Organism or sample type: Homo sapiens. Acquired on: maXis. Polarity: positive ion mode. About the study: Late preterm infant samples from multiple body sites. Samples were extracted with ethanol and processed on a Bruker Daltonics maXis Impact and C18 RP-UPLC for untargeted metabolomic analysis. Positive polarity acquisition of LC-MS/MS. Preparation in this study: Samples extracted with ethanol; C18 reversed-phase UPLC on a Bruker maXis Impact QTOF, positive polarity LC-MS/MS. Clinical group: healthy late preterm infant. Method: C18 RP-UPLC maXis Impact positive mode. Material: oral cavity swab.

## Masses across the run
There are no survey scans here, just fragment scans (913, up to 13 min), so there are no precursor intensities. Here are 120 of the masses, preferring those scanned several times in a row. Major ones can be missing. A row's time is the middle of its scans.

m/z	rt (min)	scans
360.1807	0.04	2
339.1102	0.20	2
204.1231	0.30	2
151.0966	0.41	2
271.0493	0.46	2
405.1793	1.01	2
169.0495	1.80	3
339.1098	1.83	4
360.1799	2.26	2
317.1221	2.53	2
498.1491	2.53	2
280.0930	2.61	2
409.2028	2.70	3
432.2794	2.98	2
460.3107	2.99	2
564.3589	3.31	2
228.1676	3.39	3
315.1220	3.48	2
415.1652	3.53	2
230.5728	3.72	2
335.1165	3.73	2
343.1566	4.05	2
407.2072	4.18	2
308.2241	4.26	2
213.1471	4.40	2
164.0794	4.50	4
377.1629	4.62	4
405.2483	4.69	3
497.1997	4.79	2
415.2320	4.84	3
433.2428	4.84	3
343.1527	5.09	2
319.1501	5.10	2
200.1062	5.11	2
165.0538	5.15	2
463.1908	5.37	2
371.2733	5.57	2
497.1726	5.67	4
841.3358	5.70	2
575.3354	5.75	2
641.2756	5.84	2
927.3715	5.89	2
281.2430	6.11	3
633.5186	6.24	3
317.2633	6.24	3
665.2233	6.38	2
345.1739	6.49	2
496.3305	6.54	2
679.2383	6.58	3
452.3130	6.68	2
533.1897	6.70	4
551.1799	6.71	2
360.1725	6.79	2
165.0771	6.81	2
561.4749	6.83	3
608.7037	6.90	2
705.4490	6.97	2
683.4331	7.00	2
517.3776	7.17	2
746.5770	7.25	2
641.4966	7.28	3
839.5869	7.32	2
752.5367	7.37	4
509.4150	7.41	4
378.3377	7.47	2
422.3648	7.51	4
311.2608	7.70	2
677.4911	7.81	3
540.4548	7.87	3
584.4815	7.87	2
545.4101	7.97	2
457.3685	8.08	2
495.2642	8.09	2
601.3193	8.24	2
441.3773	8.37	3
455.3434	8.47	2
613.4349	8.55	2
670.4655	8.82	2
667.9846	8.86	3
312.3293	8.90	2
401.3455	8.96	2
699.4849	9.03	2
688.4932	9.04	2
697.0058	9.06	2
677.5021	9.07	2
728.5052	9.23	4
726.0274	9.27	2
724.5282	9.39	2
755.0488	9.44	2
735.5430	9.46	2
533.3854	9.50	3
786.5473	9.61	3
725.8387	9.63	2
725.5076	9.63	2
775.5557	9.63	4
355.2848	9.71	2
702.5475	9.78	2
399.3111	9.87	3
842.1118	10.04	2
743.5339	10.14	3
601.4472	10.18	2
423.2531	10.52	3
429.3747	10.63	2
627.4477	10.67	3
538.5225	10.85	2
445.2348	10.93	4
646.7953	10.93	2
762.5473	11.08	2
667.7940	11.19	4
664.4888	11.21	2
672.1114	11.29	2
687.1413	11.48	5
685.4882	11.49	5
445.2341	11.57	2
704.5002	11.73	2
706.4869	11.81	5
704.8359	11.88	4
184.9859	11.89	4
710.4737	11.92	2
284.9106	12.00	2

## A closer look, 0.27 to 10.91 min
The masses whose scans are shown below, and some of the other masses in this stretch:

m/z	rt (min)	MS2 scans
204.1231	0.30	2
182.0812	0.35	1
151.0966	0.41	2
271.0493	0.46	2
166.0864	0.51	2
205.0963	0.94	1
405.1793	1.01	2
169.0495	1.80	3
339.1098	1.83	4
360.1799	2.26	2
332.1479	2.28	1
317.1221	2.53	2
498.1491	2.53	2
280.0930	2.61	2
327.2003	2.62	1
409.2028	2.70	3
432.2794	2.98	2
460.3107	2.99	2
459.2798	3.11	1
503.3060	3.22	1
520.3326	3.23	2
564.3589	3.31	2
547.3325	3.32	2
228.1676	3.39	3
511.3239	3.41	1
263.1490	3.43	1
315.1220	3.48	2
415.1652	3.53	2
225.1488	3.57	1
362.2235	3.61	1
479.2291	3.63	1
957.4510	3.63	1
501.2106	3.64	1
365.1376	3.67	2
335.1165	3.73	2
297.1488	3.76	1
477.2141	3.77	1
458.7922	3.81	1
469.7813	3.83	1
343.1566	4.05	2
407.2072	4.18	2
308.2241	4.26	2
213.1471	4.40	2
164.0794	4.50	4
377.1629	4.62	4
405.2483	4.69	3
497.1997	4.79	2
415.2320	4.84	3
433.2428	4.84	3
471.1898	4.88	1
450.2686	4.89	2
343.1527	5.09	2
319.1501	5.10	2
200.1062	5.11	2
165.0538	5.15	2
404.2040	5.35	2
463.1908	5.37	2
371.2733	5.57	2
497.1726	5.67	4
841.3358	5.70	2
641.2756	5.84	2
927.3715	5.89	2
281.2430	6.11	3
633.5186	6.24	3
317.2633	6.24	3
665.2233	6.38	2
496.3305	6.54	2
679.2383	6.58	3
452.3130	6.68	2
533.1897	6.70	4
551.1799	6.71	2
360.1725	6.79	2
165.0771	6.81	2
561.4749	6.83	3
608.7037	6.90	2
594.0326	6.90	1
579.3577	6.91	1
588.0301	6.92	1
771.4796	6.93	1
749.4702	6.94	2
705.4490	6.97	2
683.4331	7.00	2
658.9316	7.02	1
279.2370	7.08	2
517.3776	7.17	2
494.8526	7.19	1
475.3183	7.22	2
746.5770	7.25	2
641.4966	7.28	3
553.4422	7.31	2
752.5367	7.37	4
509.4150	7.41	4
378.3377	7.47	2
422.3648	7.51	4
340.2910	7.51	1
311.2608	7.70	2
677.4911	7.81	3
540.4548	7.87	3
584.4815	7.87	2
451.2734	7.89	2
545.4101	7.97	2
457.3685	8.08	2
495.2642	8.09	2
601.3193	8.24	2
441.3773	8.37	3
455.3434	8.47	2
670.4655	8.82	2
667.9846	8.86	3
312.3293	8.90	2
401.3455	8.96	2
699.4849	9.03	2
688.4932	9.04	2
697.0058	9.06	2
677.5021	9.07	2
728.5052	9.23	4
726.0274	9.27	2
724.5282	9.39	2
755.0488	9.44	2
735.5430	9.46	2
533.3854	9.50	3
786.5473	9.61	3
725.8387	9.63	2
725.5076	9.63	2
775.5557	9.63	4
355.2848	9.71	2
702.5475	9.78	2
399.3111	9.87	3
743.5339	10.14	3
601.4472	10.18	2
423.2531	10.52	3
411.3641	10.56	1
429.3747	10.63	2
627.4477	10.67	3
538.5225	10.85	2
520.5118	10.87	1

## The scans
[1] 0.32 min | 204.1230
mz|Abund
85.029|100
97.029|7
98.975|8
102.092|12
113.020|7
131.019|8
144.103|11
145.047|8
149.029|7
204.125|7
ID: Ion formula C9H18NO4+; adduct and structure open. (p = 1.00)

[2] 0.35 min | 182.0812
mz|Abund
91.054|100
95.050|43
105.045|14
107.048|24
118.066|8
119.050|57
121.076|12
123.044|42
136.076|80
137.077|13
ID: C9H11NO3, seen as [M+H]+. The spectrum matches Tyrosine, NC(Cc1ccc(O)cc1)C(=O)O (MSI level 2).

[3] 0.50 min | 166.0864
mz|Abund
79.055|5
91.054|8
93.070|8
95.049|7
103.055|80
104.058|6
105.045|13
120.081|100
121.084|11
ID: Putatively Phenylalanine (C9H11NO2, [M+H]+): NC(Cc1ccccc1)C(=O)O Isomers are not excluded.

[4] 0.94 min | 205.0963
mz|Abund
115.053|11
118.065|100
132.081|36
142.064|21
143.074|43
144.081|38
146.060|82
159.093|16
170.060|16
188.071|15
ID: C11H12N2O2, seen as [M+H]+. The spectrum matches Tryptophan, C(N)(Cc1c[nH]c2ccccc12)C(=O)O (MSI level 2). No standard was run, so an isomer is possible.

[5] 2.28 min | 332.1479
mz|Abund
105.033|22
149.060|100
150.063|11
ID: Best structure, with high confidence: Diethylene glycol dibenzoate, O=C(OCCOCCOC(=O)c1ccccc1)c1ccccc1 (C18H18O5, [M+NH4]+). (p = 0.97). Likely class: Benzene and substituted derivatives.
Candidates for C18H18O5 [M+NH4]+, with the chance of each: Diethylene glycol dibenzoate, O=C(OCCOCCOC(=O)c1ccccc1)c1ccccc1, p=0.97; other, p=0.03

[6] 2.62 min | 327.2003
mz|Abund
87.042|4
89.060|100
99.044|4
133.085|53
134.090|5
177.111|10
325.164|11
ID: Best structure, with high confidence: heptaethylene glycol, OCCOCCOCCOCCOCCOCCOCCO (C14H30O8, [M+H]+). (p = 0.99).
Candidates for C14H30O8 [M+H]+, with the chance of each: heptaethylene glycol, OCCOCCOCCOCCOCCOCCOCCO, p=0.99; other, p=0.01

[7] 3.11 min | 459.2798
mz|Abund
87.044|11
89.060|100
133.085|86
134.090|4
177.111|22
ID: C20H42O11, [M+H]+: decaethylene glycol or an isomer (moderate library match). OCCOCCOCCOCCOCCOCCOCCOCCOCCOCCO

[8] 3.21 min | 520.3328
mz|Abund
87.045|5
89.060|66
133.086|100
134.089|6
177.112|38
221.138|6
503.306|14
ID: Level 2: undecaethylene glycol | C22H46O12 | [M+NH4]+ | OCCOCCOCCOCCOCCOCCOCCOCCOCCOCCOCCO

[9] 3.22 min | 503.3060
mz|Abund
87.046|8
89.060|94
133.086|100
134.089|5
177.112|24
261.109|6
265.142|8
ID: Elutes with scan 8, and together they fit one molecule, C22H46O12, as [M+NH4]+ there and [M+H]+ here. undecaethylene glycol, C22H46O12, [M+H]+, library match (level 2). SMILES OCCOCCOCCOCCOCCOCCOCCOCCOCCOCCOCCO

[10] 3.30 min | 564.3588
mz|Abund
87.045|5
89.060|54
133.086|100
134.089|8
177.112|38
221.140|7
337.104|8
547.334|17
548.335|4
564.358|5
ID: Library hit: dodecaethylene glycol; C24H50O13; [M+NH4]+; OCCOCCOCCOCCOCCOCCOCCOCCOCCOCCOCCOCCO. Regioisomers cannot be ruled out by MS2.

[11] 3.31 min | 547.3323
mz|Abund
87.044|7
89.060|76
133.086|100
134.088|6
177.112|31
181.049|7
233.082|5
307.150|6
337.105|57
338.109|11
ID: Elutes with scan 10, and together they fit one molecule, C24H50O13, as [M+NH4]+ there and [M+H]+ here. Likely dodecaethylene glycol, OCCOCCOCCOCCOCCOCCOCCOCCOCCOCCOCCOCCO (C24H50O13, [M+H]+). (p = 0.78).
Candidates for C24H50O13 [M+H]+, with the chance of each: dodecaethylene glycol, OCCOCCOCCOCCOCCOCCOCCOCCOCCOCCOCCOCCO, p=0.78; other, p=0.22

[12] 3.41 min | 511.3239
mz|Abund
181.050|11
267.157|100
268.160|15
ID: Ion formula C26H48NaO8+; adduct and structure open. (p = 0.98)

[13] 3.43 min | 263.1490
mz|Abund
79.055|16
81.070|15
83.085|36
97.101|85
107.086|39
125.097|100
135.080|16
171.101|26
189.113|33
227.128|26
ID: Level 3: C12H22O6 | [M+H]+ | MG 9:1;O2 or isomer.

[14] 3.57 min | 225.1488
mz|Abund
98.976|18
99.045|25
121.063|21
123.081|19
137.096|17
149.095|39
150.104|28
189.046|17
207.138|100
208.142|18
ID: Likely formula C13H20O3 ([M+H]+, ion C13H21O3+). (p = 0.97)

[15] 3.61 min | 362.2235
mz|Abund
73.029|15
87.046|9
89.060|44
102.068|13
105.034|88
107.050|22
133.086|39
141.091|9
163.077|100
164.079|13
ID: Small ions: 133.086 C6H13O3+, 107.050 C7H7O+, 89.060 C4H9O2+, 73.029 C3H5O2+. Commonly read as 133.086 (polyethylene glycol unit), 89.060 (polyethylene glycol unit), though other structures fit.

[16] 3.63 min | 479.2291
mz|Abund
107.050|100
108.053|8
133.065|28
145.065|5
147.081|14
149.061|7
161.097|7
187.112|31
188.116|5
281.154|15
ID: [M+H]+ of C25H34O9; a weak lead is OCC1OC(OC(CCc2ccc(O)cc2)CC(O)CCc2ccc(O)cc2)C(O)C(O)C1O or something close to it. (p = 0.51).
Candidates for C25H34O9 [M+H]+, with the chance of each: OCC1OC(OC(CCc2ccc(O)cc2)CC(O)CCc2ccc(O)cc2)C(O)C(O)C1O, p=0.32; OCC1OC(OC(CCc2ccc(O)cc2)C(O)CCCc2ccc(O)cc2)C(O)C(O)C1O, p=0.04; other, p=0.64

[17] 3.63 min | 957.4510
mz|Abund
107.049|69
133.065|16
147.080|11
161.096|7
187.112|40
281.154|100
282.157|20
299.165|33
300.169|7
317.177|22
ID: Comes out with scan 16, and the two masses fit one molecule, C25H34O9, as [M+H]+ there and [2M+H]+ here. That would make the ion C50H69O18+.

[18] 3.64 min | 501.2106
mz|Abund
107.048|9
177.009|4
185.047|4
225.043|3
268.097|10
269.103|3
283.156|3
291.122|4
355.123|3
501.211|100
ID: Appears at about the same time as scan 16, and the two masses fit one molecule, C25H34O9, as [M+H]+ there and [M+Na]+ here. The ion is then C25H34NaO9+.

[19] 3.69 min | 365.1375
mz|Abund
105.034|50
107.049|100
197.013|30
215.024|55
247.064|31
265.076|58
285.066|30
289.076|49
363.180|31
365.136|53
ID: Ion formula probably C20H22NaO5+. A better scan would help confirm this. Some main peaks are unassigned, so the spectrum may be mixed.

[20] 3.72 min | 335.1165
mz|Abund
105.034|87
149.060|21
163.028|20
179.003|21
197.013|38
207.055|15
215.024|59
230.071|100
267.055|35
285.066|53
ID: Reads as metal adduct ion. (p = 0.66)

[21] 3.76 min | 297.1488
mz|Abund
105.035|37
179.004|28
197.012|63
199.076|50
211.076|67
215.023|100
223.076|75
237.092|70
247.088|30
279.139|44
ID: Likely formula C19H20O3 ([M+H]+, ion C19H21O3+).

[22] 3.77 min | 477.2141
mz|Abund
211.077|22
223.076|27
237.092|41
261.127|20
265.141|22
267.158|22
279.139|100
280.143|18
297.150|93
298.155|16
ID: Likely formula C25H32O9 ([M+H]+, ion C25H33O9+). (p = 0.97)

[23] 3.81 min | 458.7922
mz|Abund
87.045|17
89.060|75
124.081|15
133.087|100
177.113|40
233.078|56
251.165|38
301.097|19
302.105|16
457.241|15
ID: Small ions: 89.060 C4H9O2+. Commonly read as 89.060 (polyethylene glycol unit), though other structures fit.

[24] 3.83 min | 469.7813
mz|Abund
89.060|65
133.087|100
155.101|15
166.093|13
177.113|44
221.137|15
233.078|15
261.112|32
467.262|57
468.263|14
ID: Small ions: 89.060 C4H9O2+. Commonly read as 89.060 (polyethylene glycol unit), though other structures fit.

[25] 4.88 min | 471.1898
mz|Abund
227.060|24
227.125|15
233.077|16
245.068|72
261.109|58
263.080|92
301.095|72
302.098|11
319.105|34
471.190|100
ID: Best formula C21H23FN8O4 as [M+H]+; not identified further.

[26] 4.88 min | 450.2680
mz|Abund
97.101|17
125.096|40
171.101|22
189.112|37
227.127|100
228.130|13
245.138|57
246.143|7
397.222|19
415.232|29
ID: Ion formula probably C21H40NO9+.

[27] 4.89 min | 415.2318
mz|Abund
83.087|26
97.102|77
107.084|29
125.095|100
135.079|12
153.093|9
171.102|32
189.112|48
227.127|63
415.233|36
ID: Ion formula C21H35O8+; adduct and structure open. (p = 0.94)

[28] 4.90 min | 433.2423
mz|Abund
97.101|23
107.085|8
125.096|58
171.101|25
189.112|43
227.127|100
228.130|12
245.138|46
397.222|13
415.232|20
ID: Ion formula probably C21H37O9+.

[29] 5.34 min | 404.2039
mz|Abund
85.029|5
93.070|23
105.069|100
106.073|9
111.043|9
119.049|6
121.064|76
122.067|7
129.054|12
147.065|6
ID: Likely formula C22H26O6 ([M+NH4]+, ion C22H30NO6+). (p = 0.97).
Candidates for C22H26O6 [M+NH4]+, with the chance of each: Cc1ccc(C2OC3COC(c4ccc(C)cc4)OC3C(C(O)CO)O2)cc1, p=0.46; Cc1ccc(C2OCC(C(O)C(O)C3COC(c4ccc(C)cc4)O3)O2)cc1, p=0.08; Cc1ccccc1C1OC2COC(c3ccccc3C)OC2C(C(O)CO)O1, p=0.05; Cc1ccc(C2OCC(C3OC(c4ccc(C)cc4)OC3C(O)CO)O2)cc1, p=0.05; other, p=0.36

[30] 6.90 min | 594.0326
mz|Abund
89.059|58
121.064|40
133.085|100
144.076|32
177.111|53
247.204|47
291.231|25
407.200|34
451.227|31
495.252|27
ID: Small ions: 144.076 C5H10N3O2+, 89.059 C4H9O2+. Commonly read as 89.059 (polyethylene glycol unit), though other structures fit.

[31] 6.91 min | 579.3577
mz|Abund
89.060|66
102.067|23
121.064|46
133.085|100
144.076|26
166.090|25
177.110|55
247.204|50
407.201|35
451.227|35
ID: Small ions: 144.076 C5H10N3O2+, 89.060 C4H9O2+. Commonly read as 89.060 (polyethylene glycol unit), though other structures fit.

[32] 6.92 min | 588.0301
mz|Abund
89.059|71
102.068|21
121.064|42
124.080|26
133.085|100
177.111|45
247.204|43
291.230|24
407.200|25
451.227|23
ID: Small ions: 89.059 C4H9O2+. Commonly read as 89.059 (polyethylene glycol unit), though other structures fit.

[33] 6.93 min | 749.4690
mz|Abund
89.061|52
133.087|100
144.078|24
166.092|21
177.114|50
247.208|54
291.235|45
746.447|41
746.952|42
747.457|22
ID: Not annotated.

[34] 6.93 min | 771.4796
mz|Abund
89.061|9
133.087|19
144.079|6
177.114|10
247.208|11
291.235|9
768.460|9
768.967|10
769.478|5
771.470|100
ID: Not annotated.

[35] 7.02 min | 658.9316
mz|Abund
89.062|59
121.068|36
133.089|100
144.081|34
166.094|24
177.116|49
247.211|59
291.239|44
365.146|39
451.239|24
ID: Small ions: 144.081 C10H10N+.

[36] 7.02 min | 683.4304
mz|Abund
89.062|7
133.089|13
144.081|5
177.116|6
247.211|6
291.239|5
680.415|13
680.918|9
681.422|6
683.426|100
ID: Small ions: 144.081 C10H10N+.

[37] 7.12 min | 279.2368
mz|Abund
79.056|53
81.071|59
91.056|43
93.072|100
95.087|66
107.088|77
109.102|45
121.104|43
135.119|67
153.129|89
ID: No confident match or formula.

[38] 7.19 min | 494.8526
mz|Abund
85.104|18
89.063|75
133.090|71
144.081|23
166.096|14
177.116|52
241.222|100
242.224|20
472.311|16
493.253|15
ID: Small ions: 144.081 C10H10N+.

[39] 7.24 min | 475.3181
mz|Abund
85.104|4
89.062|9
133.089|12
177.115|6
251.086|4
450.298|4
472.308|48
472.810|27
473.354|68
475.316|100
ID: Ion formula probably C27H43N2O5+. This spectrum alone may not be enough to confirm it. Some main peaks are unassigned, so the spectrum may be mixed.

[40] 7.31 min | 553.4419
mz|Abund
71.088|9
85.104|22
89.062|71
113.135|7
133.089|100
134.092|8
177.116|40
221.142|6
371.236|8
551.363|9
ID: Ion formula probably C28H61N2O8+. Another ion of the same compound would help confirm this. (p = 0.77)

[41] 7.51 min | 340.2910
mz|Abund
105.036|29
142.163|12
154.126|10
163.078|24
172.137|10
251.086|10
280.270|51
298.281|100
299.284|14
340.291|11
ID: Precursor loses C2H2O to 298.281, C2H4O2 to 280.270.

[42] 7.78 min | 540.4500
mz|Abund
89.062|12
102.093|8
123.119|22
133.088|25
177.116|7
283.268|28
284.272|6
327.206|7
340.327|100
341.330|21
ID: Ion formula probably C28H62NO8+. A better scan would help confirm this.

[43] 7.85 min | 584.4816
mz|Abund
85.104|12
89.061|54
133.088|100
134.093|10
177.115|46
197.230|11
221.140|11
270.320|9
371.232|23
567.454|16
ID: Precursor loses NH3 to 567.454.

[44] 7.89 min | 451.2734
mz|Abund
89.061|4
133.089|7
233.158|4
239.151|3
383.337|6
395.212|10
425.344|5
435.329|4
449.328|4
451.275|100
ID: Precursor loses C4H8 to 395.212.

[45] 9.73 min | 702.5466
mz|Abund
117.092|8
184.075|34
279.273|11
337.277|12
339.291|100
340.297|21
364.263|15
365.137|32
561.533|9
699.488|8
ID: Ion formula C39H77NO7P+; adduct and structure open. (p = 1.00)

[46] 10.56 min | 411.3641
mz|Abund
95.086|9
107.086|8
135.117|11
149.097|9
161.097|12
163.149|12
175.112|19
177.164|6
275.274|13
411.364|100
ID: Ion formula C29H47O+; adduct and structure open. (p = 0.99). Likely class: Steroids and steroid derivatives.
Candidates for C29H46O [M+H]+, with the chance of each: Stigmasta-4,6-dien-3-one, CCC(CCC(C)C1CCC2C3C=CC4=CC(=O)CCC4(C)C3CCC12C)C(C)C, p=0.28; Stigmasta-3,5-dien-7-one, CCC(CCC(C)C1CCC2C3C(=O)C=C4C=CCCC4(C)C3CCC12C)C(C)C, p=0.08; 2,4-Methylene cholesterol, C=C1CC2(C)C(=CCC3C2CCC2(C)C(C(C)CCCC(C)C)CCC32)C(=C)C1O, p=0.03; other, p=0.61

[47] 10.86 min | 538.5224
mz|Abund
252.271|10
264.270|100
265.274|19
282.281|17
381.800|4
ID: ceramide; Cer 18:1;O2/16:0; C34H67NO3; [M+H]+.

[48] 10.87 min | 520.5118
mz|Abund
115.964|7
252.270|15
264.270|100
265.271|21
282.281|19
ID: Comes out with scan 47, and the two masses fit one molecule, C34H67NO3, as [M+H]+ there and [M+H-H2O]+ here. Lipid: Cer 18:1;O2/16:0 (C34H67NO3, [M+H-H2O]+).

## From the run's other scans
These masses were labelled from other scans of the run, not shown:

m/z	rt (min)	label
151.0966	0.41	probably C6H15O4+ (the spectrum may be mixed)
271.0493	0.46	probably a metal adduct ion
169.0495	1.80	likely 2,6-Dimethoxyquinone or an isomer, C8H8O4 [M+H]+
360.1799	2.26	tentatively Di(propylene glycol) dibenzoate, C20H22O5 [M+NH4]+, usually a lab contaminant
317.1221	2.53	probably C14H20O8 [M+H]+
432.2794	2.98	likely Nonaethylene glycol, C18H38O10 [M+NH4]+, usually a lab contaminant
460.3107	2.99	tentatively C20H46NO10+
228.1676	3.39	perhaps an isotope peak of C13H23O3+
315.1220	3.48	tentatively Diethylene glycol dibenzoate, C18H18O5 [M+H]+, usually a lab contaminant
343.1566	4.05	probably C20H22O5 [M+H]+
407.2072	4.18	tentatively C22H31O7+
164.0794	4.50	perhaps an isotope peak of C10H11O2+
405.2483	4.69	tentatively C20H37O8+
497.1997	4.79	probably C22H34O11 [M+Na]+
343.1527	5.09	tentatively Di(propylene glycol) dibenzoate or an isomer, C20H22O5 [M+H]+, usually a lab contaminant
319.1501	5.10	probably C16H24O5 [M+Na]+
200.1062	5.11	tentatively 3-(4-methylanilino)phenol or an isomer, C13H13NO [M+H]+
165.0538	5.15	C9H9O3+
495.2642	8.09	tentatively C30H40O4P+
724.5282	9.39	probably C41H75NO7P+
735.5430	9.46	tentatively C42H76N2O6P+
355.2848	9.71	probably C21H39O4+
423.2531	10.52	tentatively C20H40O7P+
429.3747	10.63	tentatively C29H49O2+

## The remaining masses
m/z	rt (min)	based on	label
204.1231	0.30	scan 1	C9H18NO4+
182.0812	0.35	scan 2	putatively Tyrosine, C9H11NO3 [M+H]+
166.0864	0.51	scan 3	putatively Phenylalanine, C9H11NO2 [M+H]+
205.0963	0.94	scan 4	putatively Tryptophan, C11H12N2O2 [M+H]+
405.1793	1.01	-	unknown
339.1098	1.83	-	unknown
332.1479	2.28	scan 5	Diethylene glycol dibenzoate, C18H18O5 [M+NH4]+, usually a lab contaminant
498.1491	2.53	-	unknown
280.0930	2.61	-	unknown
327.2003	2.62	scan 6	heptaethylene glycol, C14H30O8 [M+H]+, usually a lab contaminant
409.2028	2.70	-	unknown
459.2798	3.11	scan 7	tentatively decaethylene glycol or an isomer, C20H42O11 [M+H]+, usually a lab contaminant
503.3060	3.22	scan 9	putatively undecaethylene glycol, C22H46O12 [M+H]+, usually a lab contaminant
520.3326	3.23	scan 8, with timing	probably [M+NH4]+ of the molecule that gives 503.3060 (putatively undecaethylene glycol), usually a lab contaminant
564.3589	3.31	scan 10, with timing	probably [M+NH4]+ of the molecule that gives 547.3325 (likely dodecaethylene glycol), usually a lab contaminant
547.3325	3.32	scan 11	likely dodecaethylene glycol, C24H50O13 [M+H]+, usually a lab contaminant
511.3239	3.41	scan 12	C26H48NaO8+
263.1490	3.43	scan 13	tentatively MG 9:1;O2 or an isomer, C12H22O6 [M+H]+
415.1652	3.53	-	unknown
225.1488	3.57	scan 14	probably C13H20O3 [M+H]+
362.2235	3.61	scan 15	unknown
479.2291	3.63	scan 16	tentatively OCC1OC(OC(CCc2ccc(O)cc2)CC(O)CCc2ccc(O)cc2)C(O)C(O)C1O or an isomer, C25H34O9 [M+H]+
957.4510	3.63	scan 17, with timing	probably [2M+H]+ of the molecule that gives 479.2291 (C25H34O9)
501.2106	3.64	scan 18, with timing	probably [M+Na]+ of the molecule that gives 479.2291 (C25H34O9)
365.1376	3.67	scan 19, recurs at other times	tentatively C20H22NaO5+ (the spectrum may be mixed) (perhaps background, or a peak's tail)
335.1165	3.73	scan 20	probably a metal adduct ion
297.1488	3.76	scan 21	probably C19H20O3 [M+H]+
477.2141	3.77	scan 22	probably C25H32O9 [M+H]+
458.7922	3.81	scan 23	unknown
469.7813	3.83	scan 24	unknown
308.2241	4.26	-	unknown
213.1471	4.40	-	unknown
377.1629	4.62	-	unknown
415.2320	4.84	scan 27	C21H35O8+
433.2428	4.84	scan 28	tentatively C21H37O9+
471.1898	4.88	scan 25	probably C21H23FN8O4 [M+H]+
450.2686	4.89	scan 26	tentatively C21H40NO9+
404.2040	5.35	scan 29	probably C22H26O6 [M+NH4]+
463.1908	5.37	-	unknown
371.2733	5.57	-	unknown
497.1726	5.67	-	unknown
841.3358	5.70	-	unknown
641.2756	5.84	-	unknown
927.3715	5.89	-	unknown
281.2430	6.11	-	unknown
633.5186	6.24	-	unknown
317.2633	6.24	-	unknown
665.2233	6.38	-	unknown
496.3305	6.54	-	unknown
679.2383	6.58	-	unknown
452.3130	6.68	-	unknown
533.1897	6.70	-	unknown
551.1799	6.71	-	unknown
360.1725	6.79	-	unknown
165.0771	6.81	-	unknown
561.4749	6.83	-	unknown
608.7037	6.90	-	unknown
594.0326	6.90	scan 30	unknown
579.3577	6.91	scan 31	unknown
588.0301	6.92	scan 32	unknown
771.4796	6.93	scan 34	unknown
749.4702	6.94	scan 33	unknown
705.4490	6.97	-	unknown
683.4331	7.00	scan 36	unknown
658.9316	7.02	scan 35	unknown
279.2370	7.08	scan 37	unknown
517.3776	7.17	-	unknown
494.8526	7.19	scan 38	unknown
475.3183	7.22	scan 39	tentatively C27H43N2O5+ (the spectrum may be mixed)
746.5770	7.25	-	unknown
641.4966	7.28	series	probably an ethoxylated polymer, in a series 44.026 Da apart in neutral mass
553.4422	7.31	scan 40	tentatively C28H61N2O8+
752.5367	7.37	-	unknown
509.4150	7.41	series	probably an ethoxylated polymer, in a series 44.026 Da apart in neutral mass
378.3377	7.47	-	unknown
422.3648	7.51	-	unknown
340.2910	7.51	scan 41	unknown
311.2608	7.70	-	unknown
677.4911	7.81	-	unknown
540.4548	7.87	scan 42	tentatively C28H62NO8+, in a PEG-type series, so probably a contaminant
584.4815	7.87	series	probably an ethoxylated polymer, in a series 44.026 Da apart in neutral mass
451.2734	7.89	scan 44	unknown
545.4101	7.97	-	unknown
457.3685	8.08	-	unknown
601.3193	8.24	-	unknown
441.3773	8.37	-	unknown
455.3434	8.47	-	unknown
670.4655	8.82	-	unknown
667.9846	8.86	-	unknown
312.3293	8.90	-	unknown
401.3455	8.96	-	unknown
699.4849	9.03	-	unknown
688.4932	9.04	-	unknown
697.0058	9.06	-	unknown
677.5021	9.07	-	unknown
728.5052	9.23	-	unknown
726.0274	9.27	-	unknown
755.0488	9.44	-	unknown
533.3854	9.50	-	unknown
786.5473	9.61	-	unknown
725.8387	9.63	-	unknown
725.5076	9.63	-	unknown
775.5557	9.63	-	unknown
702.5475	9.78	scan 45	C39H77NO7P+
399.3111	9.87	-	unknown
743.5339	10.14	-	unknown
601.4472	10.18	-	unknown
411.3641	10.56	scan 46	C29H47O+
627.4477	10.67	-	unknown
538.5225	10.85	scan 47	Cer 18:1;O2/16:0, C34H67NO3 [M+H]+
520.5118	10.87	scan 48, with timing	probably [M+H-H2O]+ of the molecule that gives 538.5225 (Cer 18:1;O2/16:0)

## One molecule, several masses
- At 3.22 min, 2 masses probably come from one molecule, putatively undecaethylene glycol (C22H46O12), usually a lab contaminant: 503.3060 [M+H]+ and 520.3326 [M+NH4]+.
- At 3.32 min, 2 masses probably come from one molecule, likely dodecaethylene glycol (C24H50O13), usually a lab contaminant: 547.3325 [M+H]+ and 564.3589 [M+NH4]+.
- At 3.63 min, 3 masses probably come from one molecule, tentatively OCC1OC(OC(CCc2ccc(O)cc2)CC(O)CCc2ccc(O)cc2)C(O)C(O)C1O or an isomer (C25H34O9): 479.2291 [M+H]+, 501.2106 [M+Na]+ and 957.4510 [2M+H]+.
- At 10.85 min, 2 masses probably come from one molecule, Cer 18:1;O2/16:0 (C34H67NO3): 538.5225 [M+H]+ and 520.5118 [M+H-H2O]+.